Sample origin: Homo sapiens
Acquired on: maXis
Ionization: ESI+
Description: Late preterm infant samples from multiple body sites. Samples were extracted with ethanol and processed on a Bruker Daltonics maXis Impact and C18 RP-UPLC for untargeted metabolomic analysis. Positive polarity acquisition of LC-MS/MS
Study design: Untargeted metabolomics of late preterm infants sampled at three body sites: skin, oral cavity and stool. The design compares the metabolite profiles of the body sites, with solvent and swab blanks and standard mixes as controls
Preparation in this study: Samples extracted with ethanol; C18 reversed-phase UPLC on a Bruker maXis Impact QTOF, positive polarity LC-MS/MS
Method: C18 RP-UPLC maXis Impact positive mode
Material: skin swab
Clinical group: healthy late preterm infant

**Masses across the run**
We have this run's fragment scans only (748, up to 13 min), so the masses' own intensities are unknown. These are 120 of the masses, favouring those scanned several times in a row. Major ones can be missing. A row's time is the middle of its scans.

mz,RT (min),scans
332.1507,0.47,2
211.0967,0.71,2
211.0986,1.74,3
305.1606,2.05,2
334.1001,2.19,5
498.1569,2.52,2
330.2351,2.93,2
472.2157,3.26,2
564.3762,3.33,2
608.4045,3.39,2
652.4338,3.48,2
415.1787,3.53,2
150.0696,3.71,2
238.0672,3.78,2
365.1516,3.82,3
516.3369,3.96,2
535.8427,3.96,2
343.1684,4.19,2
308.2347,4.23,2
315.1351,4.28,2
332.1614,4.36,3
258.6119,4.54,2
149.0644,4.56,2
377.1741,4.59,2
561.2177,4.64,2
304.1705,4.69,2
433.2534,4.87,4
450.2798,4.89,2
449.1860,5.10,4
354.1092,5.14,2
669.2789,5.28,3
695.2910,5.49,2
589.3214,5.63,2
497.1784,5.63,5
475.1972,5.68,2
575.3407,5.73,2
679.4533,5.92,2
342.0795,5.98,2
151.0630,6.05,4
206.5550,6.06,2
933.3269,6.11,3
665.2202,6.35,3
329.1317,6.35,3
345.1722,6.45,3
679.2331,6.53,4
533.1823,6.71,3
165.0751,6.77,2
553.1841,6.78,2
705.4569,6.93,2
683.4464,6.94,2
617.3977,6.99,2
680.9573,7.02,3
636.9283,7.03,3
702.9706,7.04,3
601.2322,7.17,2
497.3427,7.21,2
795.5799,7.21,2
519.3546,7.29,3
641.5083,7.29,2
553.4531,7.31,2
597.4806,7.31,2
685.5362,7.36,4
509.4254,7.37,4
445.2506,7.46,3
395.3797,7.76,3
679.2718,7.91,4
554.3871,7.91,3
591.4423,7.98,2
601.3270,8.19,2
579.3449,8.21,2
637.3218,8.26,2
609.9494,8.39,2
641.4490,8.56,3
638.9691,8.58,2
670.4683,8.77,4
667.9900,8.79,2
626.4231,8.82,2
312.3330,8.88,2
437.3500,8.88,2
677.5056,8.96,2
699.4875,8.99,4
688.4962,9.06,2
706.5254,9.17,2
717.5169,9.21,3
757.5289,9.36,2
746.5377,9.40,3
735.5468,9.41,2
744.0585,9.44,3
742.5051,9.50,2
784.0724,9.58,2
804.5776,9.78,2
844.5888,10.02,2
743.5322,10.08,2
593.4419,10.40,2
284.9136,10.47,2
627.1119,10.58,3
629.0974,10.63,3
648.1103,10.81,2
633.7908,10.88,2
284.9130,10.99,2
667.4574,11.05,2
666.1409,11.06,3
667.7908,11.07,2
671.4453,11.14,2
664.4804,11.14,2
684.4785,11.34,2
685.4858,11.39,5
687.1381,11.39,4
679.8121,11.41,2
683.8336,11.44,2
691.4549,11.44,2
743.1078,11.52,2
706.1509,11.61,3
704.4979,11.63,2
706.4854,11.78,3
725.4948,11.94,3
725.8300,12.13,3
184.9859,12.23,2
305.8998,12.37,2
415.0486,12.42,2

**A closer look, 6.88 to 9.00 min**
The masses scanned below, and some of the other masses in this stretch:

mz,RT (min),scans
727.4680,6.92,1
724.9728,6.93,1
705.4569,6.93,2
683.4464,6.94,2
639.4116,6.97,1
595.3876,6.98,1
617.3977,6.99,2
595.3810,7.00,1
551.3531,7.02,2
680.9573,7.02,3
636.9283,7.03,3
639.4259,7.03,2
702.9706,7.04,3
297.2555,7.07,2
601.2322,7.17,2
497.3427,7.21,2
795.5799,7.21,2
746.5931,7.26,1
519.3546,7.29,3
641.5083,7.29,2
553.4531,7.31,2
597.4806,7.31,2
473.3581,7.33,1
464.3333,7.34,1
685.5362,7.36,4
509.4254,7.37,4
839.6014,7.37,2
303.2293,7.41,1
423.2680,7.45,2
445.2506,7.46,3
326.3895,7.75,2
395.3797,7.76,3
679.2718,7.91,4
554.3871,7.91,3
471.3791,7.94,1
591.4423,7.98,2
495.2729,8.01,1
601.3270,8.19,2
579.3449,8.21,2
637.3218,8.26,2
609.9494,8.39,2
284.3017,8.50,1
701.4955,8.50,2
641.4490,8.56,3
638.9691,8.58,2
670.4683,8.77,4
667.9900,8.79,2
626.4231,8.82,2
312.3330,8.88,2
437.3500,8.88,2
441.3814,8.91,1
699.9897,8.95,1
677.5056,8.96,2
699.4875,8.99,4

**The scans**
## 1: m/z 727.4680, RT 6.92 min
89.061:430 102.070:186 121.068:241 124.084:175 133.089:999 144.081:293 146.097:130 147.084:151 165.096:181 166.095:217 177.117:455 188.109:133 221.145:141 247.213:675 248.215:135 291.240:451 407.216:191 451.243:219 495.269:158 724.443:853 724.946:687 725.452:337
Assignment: Fragments with one fitting formula: 89.061 C4H9O2+.

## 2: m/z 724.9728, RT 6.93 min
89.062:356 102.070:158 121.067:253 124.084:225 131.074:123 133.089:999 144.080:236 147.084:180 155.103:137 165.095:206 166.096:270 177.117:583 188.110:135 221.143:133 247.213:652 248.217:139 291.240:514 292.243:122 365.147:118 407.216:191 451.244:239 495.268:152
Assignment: Fragments with one fitting formula: 89.062 C4H9O2+.

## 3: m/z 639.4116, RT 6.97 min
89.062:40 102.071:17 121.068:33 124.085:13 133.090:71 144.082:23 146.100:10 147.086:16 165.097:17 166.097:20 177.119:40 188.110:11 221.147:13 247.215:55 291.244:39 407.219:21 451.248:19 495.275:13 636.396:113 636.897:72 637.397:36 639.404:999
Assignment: Best ion formula, uncertain: C33H60NaO10+. This scan alone may not settle the call.

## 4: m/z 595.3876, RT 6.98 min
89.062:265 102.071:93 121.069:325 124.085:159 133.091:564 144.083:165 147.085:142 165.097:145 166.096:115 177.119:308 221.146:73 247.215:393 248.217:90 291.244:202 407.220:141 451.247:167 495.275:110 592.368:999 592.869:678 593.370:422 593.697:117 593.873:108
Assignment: Best ion formula, uncertain: C31H56NaO9+. This scan alone may not settle the call.

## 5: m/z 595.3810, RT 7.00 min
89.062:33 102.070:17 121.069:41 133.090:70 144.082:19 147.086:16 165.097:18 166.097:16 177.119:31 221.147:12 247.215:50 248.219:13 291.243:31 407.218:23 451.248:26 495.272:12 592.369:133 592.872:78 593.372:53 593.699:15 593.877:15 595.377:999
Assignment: Best ion formula, uncertain: C31H56NaO9+. This scan alone may not settle the call.

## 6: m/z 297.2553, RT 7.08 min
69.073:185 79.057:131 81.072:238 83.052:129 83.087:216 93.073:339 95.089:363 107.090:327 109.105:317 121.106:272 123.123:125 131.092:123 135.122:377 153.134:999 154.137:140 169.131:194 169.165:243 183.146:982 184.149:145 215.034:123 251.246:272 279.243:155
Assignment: Mass differences fit H2O to 279.243. Fragments with one fitting formula: 83.087 C6H11+.

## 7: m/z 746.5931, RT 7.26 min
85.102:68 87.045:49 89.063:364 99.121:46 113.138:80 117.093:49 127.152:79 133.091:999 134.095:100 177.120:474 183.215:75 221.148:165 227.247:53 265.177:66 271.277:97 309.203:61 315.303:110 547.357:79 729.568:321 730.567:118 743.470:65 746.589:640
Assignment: Mass differences fit NH3 to 729.568. Fragments with one fitting formula: 85.102 C6H13+.

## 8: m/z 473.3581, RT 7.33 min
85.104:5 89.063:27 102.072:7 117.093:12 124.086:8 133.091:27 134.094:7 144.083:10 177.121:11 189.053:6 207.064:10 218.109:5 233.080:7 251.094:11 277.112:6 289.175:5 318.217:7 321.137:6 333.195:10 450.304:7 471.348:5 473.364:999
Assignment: Best ion formula, uncertain: C30H49O4+. This scan alone may not settle the call.

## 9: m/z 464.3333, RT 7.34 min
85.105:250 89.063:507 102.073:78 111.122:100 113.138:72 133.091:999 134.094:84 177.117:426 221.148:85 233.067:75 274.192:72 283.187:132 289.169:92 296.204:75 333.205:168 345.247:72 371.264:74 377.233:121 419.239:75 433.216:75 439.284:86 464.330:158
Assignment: Unknown.

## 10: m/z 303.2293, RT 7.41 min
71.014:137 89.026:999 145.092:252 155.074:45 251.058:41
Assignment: Tentative formulas, best first: C15H31N2O4+ 0.29. Fragments with one fitting formula: 71.014 C3H3O2+.

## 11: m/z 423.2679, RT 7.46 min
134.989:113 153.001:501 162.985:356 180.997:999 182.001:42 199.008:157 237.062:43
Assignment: Tentative formulas, best first: C23H39N2O3S+ 0.16.

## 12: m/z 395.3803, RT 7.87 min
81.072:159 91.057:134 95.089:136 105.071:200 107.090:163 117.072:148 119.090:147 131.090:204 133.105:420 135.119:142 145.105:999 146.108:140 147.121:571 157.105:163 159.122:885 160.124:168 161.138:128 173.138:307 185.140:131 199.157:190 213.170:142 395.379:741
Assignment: Fragments with one fitting formula: 81.072 C6H9+.

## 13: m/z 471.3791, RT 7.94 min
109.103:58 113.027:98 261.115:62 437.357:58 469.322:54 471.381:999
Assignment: Best ion formula, uncertain: C29H52NaO3+. This ion alone may not settle the call.

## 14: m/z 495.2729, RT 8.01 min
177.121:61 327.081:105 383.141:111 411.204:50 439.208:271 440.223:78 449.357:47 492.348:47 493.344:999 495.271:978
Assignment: Best ion formula, uncertain: C30H40O4P+. This scan alone may not settle the call.

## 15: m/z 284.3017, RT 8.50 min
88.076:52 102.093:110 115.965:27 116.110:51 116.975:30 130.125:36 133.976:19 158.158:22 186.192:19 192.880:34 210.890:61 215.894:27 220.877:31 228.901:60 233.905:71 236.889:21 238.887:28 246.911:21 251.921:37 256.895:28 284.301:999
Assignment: Reads as inorganic or metal-containing ion. Estimated probability 0.80.

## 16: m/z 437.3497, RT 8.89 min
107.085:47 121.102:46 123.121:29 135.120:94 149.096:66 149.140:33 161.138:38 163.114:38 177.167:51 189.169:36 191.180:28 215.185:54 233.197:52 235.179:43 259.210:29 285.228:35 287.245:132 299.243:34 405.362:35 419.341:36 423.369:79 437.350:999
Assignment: Mass differences fit H2O to 419.341. Fragments with one fitting formula: 149.140 C5H17N4O+.

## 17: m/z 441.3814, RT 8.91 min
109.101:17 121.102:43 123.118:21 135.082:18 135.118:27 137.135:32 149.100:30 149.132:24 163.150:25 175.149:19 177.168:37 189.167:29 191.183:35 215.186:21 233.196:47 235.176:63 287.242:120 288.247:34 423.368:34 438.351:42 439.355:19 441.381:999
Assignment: Tentative formulas, best first: C24H49N4O3+ 0.18. Mass differences fit H2O to 423.368. Fragments with one fitting formula: 163.150 C12H19+, 137.135 C10H17+, 135.118 C10H15+, 123.118 C9H15+, 121.102 C9H13+.

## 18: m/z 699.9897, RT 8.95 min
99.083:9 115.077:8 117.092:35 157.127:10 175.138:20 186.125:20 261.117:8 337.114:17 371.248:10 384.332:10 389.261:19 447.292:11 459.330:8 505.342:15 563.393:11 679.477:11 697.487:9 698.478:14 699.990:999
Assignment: Tentative formulas, best first: C18H21BrF2N3O19+ 1.00. The first would be C18H20BrF2N3O19 as [M+H]+. If C18H21BrF2N3O19+: fragments: 117.092 C6H13O2+, 115.077 C6H11O2+.

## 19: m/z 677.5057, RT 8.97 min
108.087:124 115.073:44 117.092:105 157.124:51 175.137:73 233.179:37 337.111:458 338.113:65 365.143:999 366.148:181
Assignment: Best ion formula, uncertain: C37H70N2NaO7+. This scan alone may not settle the call.

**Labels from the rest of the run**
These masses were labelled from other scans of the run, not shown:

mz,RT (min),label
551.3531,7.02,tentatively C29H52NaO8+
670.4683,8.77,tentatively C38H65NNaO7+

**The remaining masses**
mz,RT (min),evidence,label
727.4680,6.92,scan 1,not assigned
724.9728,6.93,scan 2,not assigned
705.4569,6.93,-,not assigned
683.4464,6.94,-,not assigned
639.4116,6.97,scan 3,tentatively C33H60NaO10+
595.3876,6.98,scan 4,tentatively C31H56NaO9+
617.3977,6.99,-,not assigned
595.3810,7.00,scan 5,tentatively C31H56NaO9+
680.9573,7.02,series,"probably a PEG-type polymer or detergent, one of a series 44.026 Da apart in neutral mass"
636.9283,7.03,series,"probably a PEG-type polymer or detergent, one of a series 44.026 Da apart in neutral mass"
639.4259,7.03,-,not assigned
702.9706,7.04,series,"probably a PEG-type polymer or detergent, one of a series 44.026 Da apart in neutral mass"
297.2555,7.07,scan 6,not assigned
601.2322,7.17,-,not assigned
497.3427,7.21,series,"probably a PEG-type polymer or detergent, one of a series 44.026 Da apart in neutral mass"
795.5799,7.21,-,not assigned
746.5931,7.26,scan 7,not assigned
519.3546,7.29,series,"probably a PEG-type polymer or detergent, one of a series 44.026 Da apart in neutral mass"
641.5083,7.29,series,"probably a PEG-type polymer or detergent, one of a series 44.026 Da apart in neutral mass"
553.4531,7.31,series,"probably a PEG-type polymer or detergent, one of a series 44.026 Da apart in neutral mass"
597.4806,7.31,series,"probably a PEG-type polymer or detergent, one of a series 44.026 Da apart in neutral mass"
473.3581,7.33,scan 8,tentatively C30H49O4+
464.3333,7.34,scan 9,not assigned
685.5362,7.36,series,"probably a PEG-type polymer or detergent, one of a series 44.026 Da apart in neutral mass"
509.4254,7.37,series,"probably a PEG-type polymer or detergent, one of a series 44.026 Da apart in neutral mass"
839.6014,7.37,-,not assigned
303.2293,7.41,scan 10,not assigned
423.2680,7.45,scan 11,not assigned
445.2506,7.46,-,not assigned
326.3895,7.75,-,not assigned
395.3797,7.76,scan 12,not assigned
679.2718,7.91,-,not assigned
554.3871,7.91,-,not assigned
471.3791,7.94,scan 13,tentatively C29H52NaO3+
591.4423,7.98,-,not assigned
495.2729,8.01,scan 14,tentatively C30H40O4P+
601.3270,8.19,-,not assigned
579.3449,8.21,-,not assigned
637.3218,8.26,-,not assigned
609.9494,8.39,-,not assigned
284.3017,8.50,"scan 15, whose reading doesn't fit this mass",not assigned
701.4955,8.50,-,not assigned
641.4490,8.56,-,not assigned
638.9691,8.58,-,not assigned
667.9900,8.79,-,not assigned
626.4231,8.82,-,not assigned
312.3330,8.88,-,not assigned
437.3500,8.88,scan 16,not assigned
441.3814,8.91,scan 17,not assigned
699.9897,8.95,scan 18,not assigned
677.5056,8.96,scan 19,tentatively C37H70N2NaO7+
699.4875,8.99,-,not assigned